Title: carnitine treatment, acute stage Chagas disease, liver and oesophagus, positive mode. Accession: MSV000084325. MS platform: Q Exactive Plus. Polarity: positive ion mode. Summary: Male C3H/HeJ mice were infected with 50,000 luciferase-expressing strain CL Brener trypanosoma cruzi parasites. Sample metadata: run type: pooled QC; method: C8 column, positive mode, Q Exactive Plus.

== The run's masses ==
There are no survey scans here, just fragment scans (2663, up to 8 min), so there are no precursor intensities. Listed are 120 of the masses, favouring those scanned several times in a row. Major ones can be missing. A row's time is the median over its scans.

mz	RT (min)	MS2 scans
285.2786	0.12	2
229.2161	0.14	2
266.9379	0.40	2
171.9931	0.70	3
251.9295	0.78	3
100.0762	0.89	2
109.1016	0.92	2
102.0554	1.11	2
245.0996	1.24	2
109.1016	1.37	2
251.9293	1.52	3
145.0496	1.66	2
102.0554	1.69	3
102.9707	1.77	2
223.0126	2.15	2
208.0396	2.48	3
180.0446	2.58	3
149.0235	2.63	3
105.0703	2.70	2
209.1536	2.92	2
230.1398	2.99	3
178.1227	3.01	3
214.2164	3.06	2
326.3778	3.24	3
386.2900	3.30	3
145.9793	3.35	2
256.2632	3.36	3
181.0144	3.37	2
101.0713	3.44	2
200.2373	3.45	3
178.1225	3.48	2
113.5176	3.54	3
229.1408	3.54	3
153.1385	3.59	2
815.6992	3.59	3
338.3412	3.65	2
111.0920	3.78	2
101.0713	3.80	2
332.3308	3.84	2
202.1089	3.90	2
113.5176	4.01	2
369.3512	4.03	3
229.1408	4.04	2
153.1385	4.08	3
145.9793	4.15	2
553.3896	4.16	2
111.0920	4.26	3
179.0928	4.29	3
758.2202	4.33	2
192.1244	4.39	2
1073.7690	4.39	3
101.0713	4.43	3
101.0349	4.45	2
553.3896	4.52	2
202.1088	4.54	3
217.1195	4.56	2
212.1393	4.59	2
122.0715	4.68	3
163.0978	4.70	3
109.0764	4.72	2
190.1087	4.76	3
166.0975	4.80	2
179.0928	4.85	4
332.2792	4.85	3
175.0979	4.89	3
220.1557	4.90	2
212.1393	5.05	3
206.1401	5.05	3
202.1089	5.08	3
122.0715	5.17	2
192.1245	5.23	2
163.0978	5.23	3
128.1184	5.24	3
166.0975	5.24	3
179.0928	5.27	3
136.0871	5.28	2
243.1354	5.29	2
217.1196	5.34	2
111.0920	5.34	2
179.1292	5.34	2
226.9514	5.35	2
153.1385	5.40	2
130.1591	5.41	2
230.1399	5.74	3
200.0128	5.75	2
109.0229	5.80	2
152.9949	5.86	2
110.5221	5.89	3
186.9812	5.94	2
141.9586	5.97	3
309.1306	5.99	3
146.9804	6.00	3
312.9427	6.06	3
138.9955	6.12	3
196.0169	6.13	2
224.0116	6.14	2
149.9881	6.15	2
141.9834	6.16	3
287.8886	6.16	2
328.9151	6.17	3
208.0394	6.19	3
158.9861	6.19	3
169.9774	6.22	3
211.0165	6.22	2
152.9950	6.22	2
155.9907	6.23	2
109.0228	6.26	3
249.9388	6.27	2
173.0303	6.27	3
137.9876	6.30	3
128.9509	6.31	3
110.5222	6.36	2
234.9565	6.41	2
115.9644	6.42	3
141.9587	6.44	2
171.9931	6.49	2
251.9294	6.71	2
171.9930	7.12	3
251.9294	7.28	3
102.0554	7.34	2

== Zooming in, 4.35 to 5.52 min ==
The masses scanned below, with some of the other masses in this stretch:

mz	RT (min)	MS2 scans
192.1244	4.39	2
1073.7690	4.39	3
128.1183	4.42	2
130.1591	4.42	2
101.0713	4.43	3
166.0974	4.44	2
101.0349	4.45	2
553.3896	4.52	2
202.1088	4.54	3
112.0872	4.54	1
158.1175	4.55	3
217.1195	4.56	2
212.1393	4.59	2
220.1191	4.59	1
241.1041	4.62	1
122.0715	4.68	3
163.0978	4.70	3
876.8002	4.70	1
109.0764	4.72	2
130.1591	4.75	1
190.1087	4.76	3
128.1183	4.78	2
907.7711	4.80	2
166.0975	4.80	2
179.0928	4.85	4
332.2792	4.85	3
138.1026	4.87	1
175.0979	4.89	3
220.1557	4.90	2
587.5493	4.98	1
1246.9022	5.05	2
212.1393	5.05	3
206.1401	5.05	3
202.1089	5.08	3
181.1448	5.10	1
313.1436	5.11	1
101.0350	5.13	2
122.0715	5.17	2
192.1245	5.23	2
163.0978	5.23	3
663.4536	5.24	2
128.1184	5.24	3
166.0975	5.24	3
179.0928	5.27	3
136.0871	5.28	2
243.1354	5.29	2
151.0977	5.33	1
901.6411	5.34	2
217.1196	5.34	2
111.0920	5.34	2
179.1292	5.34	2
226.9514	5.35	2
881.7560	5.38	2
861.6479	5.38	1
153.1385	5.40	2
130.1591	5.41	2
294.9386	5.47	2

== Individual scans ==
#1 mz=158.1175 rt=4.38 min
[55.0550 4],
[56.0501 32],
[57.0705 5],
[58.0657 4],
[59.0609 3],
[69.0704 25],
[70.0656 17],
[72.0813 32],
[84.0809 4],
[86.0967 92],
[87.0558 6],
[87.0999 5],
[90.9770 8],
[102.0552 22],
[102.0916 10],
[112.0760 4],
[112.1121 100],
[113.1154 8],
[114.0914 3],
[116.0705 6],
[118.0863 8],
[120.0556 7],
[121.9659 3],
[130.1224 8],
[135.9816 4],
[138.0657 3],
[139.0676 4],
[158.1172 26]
C8H16NO2+; most likely C8H15NO2 as [M+H]+. No structure assigned.
Ranked candidates for C8H15NO2 [M+H]+:
2-(ethenylamino)-4-methylpentanoic acid, C=CNC(CC(C)C)C(=O)O (0.13)
2-methyl-4-(2-methylpropyl)-1,3-oxazolidin-5-one, CC(C)CC1NC(C)OC1=O (0.04)
none of these (0.83)
Peaks:
55.0550 = C4H7+
56.0501 = C3H6N+
57.0705 = C4H9+
58.0657 = C3H8N+
69.0704 = C5H9+ (loss of C3H7NO2)
70.0656 = C4H8N+ (loss of C4H8O2)
72.0813 = C4H10N+ (loss of C4H6O2)
86.0967 = C5H12N+ (loss of C3H4O2)
102.0552 = C4H8NO2+ (loss of C4H8)
102.0916 = C5H12NO+ (loss of C3H4O)
112.0760 = C6H10NO+ (loss of C2H6O)
112.1121 = C7H14N+ (loss of CH2O2)
116.0705 = C5H10NO2+ (loss of C3H6)
118.0863 = C5H12NO2+ (loss of C3H4)
130.1224 = C7H16NO+ (loss of CO)
158.1172 = precursor

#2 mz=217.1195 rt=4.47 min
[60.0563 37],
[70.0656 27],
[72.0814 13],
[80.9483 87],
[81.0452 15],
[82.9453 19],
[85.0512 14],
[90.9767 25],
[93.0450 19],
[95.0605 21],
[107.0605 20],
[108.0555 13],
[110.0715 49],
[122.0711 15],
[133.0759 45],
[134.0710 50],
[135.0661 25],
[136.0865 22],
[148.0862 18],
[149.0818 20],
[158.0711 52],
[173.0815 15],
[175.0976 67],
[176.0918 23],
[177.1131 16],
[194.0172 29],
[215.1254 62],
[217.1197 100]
Ion formula probably C10H13N6+. Another ion of the same compound would help confirm this.
Peaks:
70.0656 = C4H8N+
72.0814 = C4H10N+
81.0452 = C4H5N2+
93.0450 = C5H5N2+
95.0605 = C5H7N2+
107.0605 = C6H7N2+
108.0555 = C5H6N3+
110.0715 = C5H8N3+
122.0711 = C6H8N3+ (loss of C4H5N3)
133.0759 = C8H9N2+ (loss of C2H4N4)
134.0710 = C7H8N3+ (loss of C3H5N3)
135.0661 = C6H7N4+ (loss of C4H6N2)
136.0865 = C7H10N3+ (loss of C3H3N3)
148.0862 = C8H10N3+ (loss of C2H3N3)
149.0818 = C7H9N4+ (loss of C3H4N2)
158.0711 = C9H8N3+ (loss of CH5N3)
173.0815 = C9H9N4+ (loss of CH4N2)
175.0976 = C9H11N4+ (loss of CH2N2)
217.1197 = precursor

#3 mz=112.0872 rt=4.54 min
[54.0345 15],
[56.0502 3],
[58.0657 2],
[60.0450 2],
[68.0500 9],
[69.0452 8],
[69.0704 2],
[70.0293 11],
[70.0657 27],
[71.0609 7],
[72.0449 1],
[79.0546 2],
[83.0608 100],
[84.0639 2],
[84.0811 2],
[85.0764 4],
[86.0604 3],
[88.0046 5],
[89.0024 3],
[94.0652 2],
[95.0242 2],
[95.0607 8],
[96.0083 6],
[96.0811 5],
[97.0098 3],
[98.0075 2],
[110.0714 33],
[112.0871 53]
C5H10N3+; most likely C5H9N3 as [M+H]+. No structure assigned.
Peaks:
54.0345 = C3H4N+ (loss of C2H6N2)
68.0500 = C4H6N+ (loss of CH4N2)
69.0452 = C3H5N2+ (loss of C2H5N)
70.0657 = C4H8N+ (loss of CH2N2)
71.0609 = C3H7N2+ (loss of C2H3N)
83.0608 = C4H7N2+ (loss of CH3N)
95.0607 = C5H7N2+ (loss of NH3)
112.0871 = precursor

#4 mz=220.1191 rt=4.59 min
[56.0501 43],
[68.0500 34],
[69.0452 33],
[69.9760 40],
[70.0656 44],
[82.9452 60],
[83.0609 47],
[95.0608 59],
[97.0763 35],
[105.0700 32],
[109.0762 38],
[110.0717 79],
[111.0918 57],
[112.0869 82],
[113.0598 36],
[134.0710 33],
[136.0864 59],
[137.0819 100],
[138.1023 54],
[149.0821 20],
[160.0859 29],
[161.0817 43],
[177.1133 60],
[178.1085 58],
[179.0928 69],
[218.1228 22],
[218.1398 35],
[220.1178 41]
Ion formula C10H14N5O+; adduct and structure open. Another ion of the same compound would help confirm this.
Peaks:
56.0501 = C3H6N+
68.0500 = C4H6N+
69.0452 = C3H5N2+
70.0656 = C4H8N+
83.0609 = C4H7N2+
95.0608 = C5H7N2+
97.0763 = C5H9N2+
109.0762 = C6H9N2+
110.0717 = C5H8N3+
111.0918 = C6H11N2+
112.0869 = C5H10N3+
134.0710 = C7H8N3+ (loss of C3H6N2O)
136.0864 = C7H10N3+ (loss of C3H4N2O)
137.0819 = C6H9N4+ (loss of C4H5NO)
138.1023 = C7H12N3+ (loss of C3H2N2O)
149.0821 = C7H9N4+ (loss of C3H5NO)
161.0817 = C8H9N4+ (loss of C2H5NO)
178.1085 = C8H12N5+ (loss of C2H2O)
179.0928 = C8H11N4O+ (loss of C2H3N)
220.1178 = precursor

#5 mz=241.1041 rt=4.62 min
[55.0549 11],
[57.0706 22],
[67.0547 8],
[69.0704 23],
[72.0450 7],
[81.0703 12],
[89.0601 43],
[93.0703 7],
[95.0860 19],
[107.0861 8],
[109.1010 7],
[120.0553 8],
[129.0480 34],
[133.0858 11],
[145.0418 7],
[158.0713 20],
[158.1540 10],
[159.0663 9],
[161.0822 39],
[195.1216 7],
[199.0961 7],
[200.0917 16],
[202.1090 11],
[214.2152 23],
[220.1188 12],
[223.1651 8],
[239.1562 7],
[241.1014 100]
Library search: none. No formula scored well. Small ions: 161.0822 C8H9N4+, 158.0713 C9H8N3+, 120.0553 C6H6N3+, 109.1010 C8H13+, 95.0860 C7H11+, 89.0601 C4H9O2+, 81.0703 C6H9+, 72.0450 C3H6NO+, 69.0704 C5H9+, 67.0547 C5H7+, 57.0706 C4H9+, 55.0549 C4H7+. Often a marker: 89.0601 (polyethylene glycol unit); isomers are possible.

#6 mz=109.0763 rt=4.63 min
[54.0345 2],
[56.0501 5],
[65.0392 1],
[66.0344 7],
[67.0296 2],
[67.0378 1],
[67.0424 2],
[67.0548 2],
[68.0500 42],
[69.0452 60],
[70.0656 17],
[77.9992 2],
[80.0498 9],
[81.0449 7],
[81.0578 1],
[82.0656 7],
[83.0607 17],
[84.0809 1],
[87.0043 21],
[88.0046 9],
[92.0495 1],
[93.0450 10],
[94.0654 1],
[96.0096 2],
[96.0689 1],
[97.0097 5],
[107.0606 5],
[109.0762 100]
Ion formula C6H9N2+; adduct and structure open.
Peaks:
56.0501 = C3H6N+ (loss of C3H3N)
66.0344 = C4H4N+ (loss of C2H5N)
68.0500 = C4H6N+ (loss of C2H3N)
69.0452 = C3H5N2+ (loss of C3H4)
70.0656 = C4H8N+ (loss of C2HN)
80.0498 = C5H6N+ (loss of CH3N)
81.0449 = C4H5N2+ (loss of C2H4)
82.0656 = C5H8N+ (loss of HCN)
83.0607 = C4H7N2+ (loss of C2H2)
93.0450 = C5H5N2+ (loss of CH4)
109.0762 = precursor

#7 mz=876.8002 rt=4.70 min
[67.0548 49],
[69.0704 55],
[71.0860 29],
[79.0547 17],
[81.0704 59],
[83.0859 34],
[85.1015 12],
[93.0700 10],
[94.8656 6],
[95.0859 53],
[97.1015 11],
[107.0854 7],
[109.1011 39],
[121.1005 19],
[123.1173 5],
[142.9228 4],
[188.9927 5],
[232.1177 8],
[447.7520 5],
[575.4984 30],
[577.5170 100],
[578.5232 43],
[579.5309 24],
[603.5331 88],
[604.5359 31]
[M+NH4]+ of TG 52:2, C55H102O6 (rule-based lipid annotation). Only the total of carbons and double bonds is known.
Peaks:
67.0548 = C5H7+
69.0704 = C5H9+
71.0860 = C5H11+
79.0547 = C6H7+
81.0704 = C6H9+
83.0859 = C6H11+
85.1015 = C6H13+
93.0700 = C7H9+
95.0859 = C7H11+
97.1015 = C7H13+
107.0854 = C8H11+
109.1011 = C8H13+
121.1005 = C9H13+
123.1173 = C9H15+
232.1177 = C10H18NO5+
577.5170 = C37H69O4+
603.5331 = C39H71O4+

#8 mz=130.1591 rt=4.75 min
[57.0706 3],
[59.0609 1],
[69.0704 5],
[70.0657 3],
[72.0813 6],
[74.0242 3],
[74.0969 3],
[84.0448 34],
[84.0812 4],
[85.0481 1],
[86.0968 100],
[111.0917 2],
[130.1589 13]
Ion formula C8H20N+; adduct and structure open. Likely class: Organonitrogen compounds.
Peaks:
69.0704 = C5H9+
72.0813 = C4H10N+ (loss of C4H10)
86.0968 = C5H12N+ (loss of C3H8)
130.1589 = precursor

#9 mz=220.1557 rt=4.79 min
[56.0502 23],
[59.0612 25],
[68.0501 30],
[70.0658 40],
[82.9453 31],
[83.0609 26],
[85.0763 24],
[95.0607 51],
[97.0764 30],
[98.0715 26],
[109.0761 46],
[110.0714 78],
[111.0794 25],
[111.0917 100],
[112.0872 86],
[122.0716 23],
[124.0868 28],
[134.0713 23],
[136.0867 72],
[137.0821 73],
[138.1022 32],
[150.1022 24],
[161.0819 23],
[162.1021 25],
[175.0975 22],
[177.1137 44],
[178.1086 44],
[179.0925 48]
Ion formula C11H18N5+; adduct and structure open. Another ion of the same compound would help confirm this.
Peaks:
56.0502 = C3H6N+
59.0612 = C2H7N2+
68.0501 = C4H6N+
70.0658 = C4H8N+
83.0609 = C4H7N2+
85.0763 = C4H9N2+
95.0607 = C5H7N2+
97.0764 = C5H9N2+
98.0715 = C4H8N3+
109.0761 = C6H9N2+
110.0714 = C5H8N3+
111.0917 = C6H11N2+
112.0872 = C5H10N3+
122.0716 = C6H8N3+ (loss of C5H10N2)
124.0868 = C6H10N3+ (loss of C5H8N2)
134.0713 = C7H8N3+ (loss of C4H10N2)
136.0867 = C7H10N3+ (loss of C4H8N2)
137.0821 = C6H9N4+ (loss of C5H9N)
138.1022 = C7H12N3+ (loss of C4H6N2)
150.1022 = C8H12N3+ (loss of C3H6N2)
161.0819 = C8H9N4+ (loss of C3H9N)
162.1021 = C9H12N3+ (loss of C2H6N2)
175.0975 = C9H11N4+ (loss of C2H7N)
178.1086 = C8H12N5+ (loss of C3H6)

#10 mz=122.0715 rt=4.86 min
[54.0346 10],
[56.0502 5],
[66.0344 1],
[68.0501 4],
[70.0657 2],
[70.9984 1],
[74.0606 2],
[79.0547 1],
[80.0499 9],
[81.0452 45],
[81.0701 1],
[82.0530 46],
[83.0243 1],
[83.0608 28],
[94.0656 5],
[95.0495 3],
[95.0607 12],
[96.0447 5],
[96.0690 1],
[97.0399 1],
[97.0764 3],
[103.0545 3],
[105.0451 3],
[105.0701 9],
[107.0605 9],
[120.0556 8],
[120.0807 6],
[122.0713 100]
Ion formula C6H8N3+; adduct and structure open.
Peaks:
54.0346 = C3H4N+ (loss of C3H4N2)
56.0502 = C3H6N+ (loss of C3H2N2)
68.0501 = C4H6N+ (loss of C2H2N2)
80.0499 = C5H6N+ (loss of CH2N2)
81.0452 = C4H5N2+ (loss of C2H3N)
83.0608 = C4H7N2+ (loss of C2HN)
95.0607 = C5H7N2+ (loss of HCN)
105.0451 = C6H5N2+ (loss of NH3)
122.0713 = precursor

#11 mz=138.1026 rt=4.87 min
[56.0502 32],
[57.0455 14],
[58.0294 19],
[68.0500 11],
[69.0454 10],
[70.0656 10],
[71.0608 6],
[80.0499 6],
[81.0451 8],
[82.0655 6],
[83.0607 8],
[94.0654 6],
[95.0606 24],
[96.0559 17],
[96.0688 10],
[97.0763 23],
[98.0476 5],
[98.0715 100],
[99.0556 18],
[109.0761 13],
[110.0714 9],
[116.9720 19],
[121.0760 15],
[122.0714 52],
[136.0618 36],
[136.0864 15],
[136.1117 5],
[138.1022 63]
Ion formula C7H12N3+; adduct and structure open.
Peaks:
56.0502 = C3H6N+ (loss of C4H6N2)
57.0455 = C2H5N2+ (loss of C5H7N)
68.0500 = C4H6N+ (loss of C3H6N2)
69.0454 = C3H5N2+ (loss of C4H7N)
70.0656 = C4H8N+ (loss of C3H4N2)
71.0608 = C3H7N2+ (loss of C4H5N)
80.0499 = C5H6N+ (loss of C2H6N2)
81.0451 = C4H5N2+ (loss of C3H7N)
82.0655 = C5H8N+ (loss of C2H4N2)
83.0607 = C4H7N2+ (loss of C3H5N)
94.0654 = C6H8N+ (loss of CH4N2)
95.0606 = C5H7N2+ (loss of C2H5N)
96.0559 = C4H6N3+ (loss of C3H6)
97.0763 = C5H9N2+ (loss of C2H3N)
98.0715 = C4H8N3+ (loss of C3H4)
109.0761 = C6H9N2+ (loss of CH3N)
110.0714 = C5H8N3+ (loss of C2H4)
121.0760 = C7H9N2+ (loss of NH3)
122.0714 = C6H8N3+ (loss of CH4)
138.1022 = precursor

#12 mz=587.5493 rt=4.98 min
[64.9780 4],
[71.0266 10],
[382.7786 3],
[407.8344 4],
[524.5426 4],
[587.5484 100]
Likely inorganic or metal-containing ion.

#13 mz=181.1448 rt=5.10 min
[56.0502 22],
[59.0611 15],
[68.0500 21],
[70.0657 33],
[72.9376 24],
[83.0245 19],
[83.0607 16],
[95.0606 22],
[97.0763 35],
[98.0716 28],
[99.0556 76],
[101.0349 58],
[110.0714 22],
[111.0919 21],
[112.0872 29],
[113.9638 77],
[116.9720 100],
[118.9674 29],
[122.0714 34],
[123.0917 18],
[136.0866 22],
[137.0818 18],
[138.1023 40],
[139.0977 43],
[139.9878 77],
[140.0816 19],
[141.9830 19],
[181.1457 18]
Ion formula probably C9H17N4+.

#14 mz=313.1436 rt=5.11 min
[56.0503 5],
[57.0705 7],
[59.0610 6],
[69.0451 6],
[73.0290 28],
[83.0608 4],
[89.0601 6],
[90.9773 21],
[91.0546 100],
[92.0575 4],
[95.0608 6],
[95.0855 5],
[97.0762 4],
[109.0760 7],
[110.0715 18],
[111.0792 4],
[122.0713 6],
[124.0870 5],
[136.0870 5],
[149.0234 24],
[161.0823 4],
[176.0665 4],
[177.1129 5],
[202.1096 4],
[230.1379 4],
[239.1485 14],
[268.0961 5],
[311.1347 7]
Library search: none. No formula scored well. Small ions: 124.0870 C6H10N3+, 122.0713 C6H8N3+, 109.0760 C6H9N2+, 95.0855 C7H11+, 95.0608 C5H7N2+, 91.0546 C7H7+, 89.0601 C4H9O2+, 73.0290 C3H5O2+, 69.0451 C3H5N2+, 59.0610 C2H7N2+, 57.0705 C4H9+. Often a marker: 91.0546 (benzyl or tropylium); isomers are possible.

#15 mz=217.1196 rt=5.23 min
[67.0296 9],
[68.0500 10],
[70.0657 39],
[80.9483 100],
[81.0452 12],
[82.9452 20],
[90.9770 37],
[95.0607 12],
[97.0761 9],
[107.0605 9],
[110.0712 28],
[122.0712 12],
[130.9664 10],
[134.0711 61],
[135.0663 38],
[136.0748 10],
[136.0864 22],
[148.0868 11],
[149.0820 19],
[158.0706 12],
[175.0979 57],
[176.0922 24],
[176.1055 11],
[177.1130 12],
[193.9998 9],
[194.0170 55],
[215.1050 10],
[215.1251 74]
Ion formula probably C10H13N6+. The call may need more than this one scan.
Peaks:
67.0296 = C3H3N2+
68.0500 = C4H6N+
70.0657 = C4H8N+
81.0452 = C4H5N2+
95.0607 = C5H7N2+
97.0761 = C5H9N2+
107.0605 = C6H7N2+
110.0712 = C5H8N3+
122.0712 = C6H8N3+ (loss of C4H5N3)
134.0711 = C7H8N3+ (loss of C3H5N3)
135.0663 = C6H7N4+ (loss of C4H6N2)
136.0864 = C7H10N3+ (loss of C3H3N3)
148.0868 = C8H10N3+ (loss of C2H3N3)
149.0820 = C7H9N4+ (loss of C3H4N2)
158.0706 = C9H8N3+ (loss of CH5N3)
175.0979 = C9H11N4+ (loss of CH2N2)
176.0922 = C8H10N5+ (loss of C2H3N)
176.1055 = C9H12N4+•

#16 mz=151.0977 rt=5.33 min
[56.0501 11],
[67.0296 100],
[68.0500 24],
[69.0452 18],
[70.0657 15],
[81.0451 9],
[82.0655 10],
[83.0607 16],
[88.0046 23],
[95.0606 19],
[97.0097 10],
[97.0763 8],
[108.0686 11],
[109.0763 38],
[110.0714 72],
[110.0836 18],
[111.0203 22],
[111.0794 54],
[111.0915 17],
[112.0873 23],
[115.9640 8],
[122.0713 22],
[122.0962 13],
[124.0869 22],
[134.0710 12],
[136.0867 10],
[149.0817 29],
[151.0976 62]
Ion formula C7H11N4+; adduct and structure open.
Peaks:
56.0501 = C3H6N+ (loss of C4H5N3)
67.0296 = C3H3N2+ (loss of C4H8N2)
68.0500 = C4H6N+ (loss of C3H5N3)
69.0452 = C3H5N2+ (loss of C4H6N2)
70.0657 = C4H8N+ (loss of C3H3N3)
81.0451 = C4H5N2+ (loss of C3H6N2)
82.0655 = C5H8N+ (loss of C2H3N3)
83.0607 = C4H7N2+ (loss of C3H4N2)
95.0606 = C5H7N2+ (loss of C2H4N2)
97.0763 = C5H9N2+ (loss of C2H2N2)
108.0686 = C6H8N2+•
109.0763 = C6H9N2+ (loss of CH2N2)
110.0714 = C5H8N3+ (loss of C2H3N)
111.0915 = C6H11N2+ (loss of CN2)
112.0873 = C5H10N3+ (loss of C2HN)
122.0713 = C6H8N3+ (loss of CH3N)
124.0869 = C6H10N3+ (loss of HCN)
134.0710 = C7H8N3+ (loss of NH3)
151.0976 = precursor

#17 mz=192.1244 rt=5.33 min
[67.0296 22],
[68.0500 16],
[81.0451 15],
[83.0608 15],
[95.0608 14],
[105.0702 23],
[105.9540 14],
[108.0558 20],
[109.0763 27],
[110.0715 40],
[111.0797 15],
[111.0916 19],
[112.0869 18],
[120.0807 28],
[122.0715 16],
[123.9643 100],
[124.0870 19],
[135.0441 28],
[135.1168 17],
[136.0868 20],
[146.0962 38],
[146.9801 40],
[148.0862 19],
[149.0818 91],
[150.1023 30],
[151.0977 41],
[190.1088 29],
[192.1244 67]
Ion formula probably C9H14N5+.
Peaks:
67.0296 = C3H3N2+
68.0500 = C4H6N+
81.0451 = C4H5N2+
83.0608 = C4H7N2+
95.0608 = C5H7N2+ (loss of C4H7N3)
108.0558 = C5H6N3+ (loss of C4H8N2)
109.0763 = C6H9N2+ (loss of C3H5N3)
110.0715 = C5H8N3+ (loss of C4H6N2)
111.0916 = C6H11N2+ (loss of C3H3N3)
112.0869 = C5H10N3+ (loss of C4H4N2)
122.0715 = C6H8N3+ (loss of C3H6N2)
124.0870 = C6H10N3+ (loss of C3H4N2)
136.0868 = C7H10N3+ (loss of C2H4N2)
148.0862 = C8H10N3+ (loss of CH4N2)
149.0818 = C7H9N4+ (loss of C2H5N)
150.1023 = C8H12N3+ (loss of CH2N2)
151.0977 = C7H11N4+ (loss of C2H3N)
192.1244 = precursor

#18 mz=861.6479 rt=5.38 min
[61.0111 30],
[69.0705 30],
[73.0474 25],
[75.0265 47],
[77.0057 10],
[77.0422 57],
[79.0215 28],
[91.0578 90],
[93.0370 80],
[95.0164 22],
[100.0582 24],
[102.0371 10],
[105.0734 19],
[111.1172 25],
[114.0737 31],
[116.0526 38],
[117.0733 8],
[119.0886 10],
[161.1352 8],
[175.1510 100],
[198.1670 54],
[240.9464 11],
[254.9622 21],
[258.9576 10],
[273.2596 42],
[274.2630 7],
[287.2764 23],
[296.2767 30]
Ion formula probably C50H90N2O7P+. Another ion of the same compound would help confirm this. Much of the strong signal is not assigned to this ion.

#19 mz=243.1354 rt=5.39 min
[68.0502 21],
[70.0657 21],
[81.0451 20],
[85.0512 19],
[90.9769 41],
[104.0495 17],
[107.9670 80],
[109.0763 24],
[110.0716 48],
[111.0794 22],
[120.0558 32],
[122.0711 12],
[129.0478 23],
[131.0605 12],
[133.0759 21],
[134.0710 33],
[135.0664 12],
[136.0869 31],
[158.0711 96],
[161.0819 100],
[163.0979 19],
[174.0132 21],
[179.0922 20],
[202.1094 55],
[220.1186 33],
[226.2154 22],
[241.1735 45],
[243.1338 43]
Ion formula C12H15N6+; adduct and structure open. Another ion of the same compound would help confirm this.
Peaks:
68.0502 = C4H6N+
70.0657 = C4H8N+
81.0451 = C4H5N2+
104.0495 = C7H6N+
109.0763 = C6H9N2+
110.0716 = C5H8N3+
120.0558 = C6H6N3+
122.0711 = C6H8N3+
131.0605 = C8H7N2+
133.0759 = C8H9N2+
134.0710 = C7H8N3+
135.0664 = C6H7N4+
136.0869 = C7H10N3+
158.0711 = C9H8N3+ (loss of C3H7N3)
161.0819 = C8H9N4+ (loss of C4H6N2)
163.0979 = C8H11N4+ (loss of C4H4N2)
202.1094 = C10H12N5+ (loss of C2H3N)
243.1338 = precursor

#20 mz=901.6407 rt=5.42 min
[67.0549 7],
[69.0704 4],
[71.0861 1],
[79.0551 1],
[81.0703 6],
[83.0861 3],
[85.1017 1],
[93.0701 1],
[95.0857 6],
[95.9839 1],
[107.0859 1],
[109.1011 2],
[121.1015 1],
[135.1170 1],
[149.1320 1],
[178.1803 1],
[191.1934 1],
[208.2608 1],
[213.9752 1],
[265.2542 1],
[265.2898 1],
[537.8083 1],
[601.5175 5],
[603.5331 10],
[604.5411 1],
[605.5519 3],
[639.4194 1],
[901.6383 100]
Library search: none. No formula scored well. Small ions: 149.1320 C11H17+, 135.1170 C10H15+, 121.1015 C9H13+, 109.1011 C8H13+, 107.0859 C8H11+, 95.0857 C7H11+, 93.0701 C7H9+, 85.1017 C6H13+, 83.0861 C6H11+, 81.0703 C6H9+, 71.0861 C5H11+, 69.0704 C5H9+, 67.0549 C5H7+.

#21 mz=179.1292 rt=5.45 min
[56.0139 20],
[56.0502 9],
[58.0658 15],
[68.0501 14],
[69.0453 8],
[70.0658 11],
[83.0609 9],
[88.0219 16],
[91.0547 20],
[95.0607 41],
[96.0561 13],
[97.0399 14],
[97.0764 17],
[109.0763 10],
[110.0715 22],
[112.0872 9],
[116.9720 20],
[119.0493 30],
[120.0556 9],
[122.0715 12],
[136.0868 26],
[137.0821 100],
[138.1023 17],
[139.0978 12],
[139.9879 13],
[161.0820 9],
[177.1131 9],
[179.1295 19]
Ion formula C9H15N4+; adduct and structure open.
Peaks:
56.0502 = C3H6N+
58.0658 = C3H8N+
68.0501 = C4H6N+
69.0453 = C3H5N2+
70.0658 = C4H8N+
83.0609 = C4H7N2+ (loss of C5H8N2)
91.0547 = C7H7+ (loss of C2H8N4)
95.0607 = C5H7N2+ (loss of C4H8N2)
96.0561 = C4H6N3+ (loss of C5H9N)
97.0764 = C5H9N2+ (loss of C4H6N2)
109.0763 = C6H9N2+ (loss of C3H6N2)
110.0715 = C5H8N3+ (loss of C4H7N)
112.0872 = C5H10N3+ (loss of C4H5N)
120.0556 = C6H6N3+ (loss of C3H9N)
122.0715 = C6H8N3+ (loss of C3H7N)
136.0868 = C7H10N3+ (loss of C2H5N)
137.0821 = C6H9N4+ (loss of C3H6)
138.1023 = C7H12N3+ (loss of C2H3N)
139.0978 = C6H11N4+ (loss of C3H4)
179.1295 = precursor

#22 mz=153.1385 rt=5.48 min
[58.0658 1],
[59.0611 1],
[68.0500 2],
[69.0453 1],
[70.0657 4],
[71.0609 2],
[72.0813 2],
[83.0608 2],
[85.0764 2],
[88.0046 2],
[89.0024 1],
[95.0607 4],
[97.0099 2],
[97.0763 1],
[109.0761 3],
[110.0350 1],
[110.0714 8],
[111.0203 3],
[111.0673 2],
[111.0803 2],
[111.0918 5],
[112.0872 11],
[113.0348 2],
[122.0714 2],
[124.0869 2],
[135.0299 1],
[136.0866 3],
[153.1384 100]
Ion formula probably C9H17N2+.

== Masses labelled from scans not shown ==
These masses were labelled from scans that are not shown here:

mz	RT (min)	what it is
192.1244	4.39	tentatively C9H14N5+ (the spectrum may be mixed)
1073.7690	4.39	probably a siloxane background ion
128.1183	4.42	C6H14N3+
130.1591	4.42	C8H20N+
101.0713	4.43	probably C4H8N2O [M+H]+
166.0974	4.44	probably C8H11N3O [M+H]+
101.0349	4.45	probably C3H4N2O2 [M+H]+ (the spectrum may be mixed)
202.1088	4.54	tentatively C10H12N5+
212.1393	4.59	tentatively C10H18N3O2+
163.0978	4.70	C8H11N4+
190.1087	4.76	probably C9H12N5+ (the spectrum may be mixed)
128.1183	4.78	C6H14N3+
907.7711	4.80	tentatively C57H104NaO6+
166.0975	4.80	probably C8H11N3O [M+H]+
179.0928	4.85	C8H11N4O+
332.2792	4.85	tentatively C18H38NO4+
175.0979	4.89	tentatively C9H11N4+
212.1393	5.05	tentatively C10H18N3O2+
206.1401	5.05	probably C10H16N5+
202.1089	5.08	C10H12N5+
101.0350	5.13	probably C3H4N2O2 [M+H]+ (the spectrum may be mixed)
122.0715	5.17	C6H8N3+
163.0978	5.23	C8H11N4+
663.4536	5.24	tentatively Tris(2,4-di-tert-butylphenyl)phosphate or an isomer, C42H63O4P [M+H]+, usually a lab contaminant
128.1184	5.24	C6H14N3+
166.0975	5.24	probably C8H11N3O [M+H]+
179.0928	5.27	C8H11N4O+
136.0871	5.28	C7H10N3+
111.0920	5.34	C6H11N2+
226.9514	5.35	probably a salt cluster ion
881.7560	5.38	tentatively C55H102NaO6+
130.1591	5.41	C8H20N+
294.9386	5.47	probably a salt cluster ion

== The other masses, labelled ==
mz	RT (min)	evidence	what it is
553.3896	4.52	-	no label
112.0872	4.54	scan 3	probably C5H9N3 [M+H]+
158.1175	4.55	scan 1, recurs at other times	probably C8H15NO2 [M+H]+ (perhaps background, or a peak's tail)
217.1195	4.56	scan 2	tentatively C10H13N6+
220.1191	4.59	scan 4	probably C10H14N5O+
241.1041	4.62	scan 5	no label
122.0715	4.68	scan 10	C6H8N3+
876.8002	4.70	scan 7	TG 52:2, C55H102O6 [M+NH4]+
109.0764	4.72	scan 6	C6H9N2+
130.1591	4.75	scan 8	C8H20N+
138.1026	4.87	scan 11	C7H12N3+
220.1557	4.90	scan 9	probably C11H18N5+
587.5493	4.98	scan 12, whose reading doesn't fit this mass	no label
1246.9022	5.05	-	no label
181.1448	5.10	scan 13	tentatively C9H17N4+
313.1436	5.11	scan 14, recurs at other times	no label (perhaps background, or a peak's tail)
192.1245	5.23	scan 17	tentatively C9H14N5+
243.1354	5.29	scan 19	probably C12H15N6+
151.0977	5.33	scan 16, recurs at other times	C7H11N4+ (perhaps background, or a peak's tail)
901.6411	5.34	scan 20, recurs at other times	no label (perhaps background, or a peak's tail)
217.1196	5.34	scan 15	tentatively C10H13N6+
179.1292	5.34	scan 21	C9H15N4+
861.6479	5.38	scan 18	tentatively C50H90N2O7P+ (the spectrum may be mixed)
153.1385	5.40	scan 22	tentatively C9H17N2+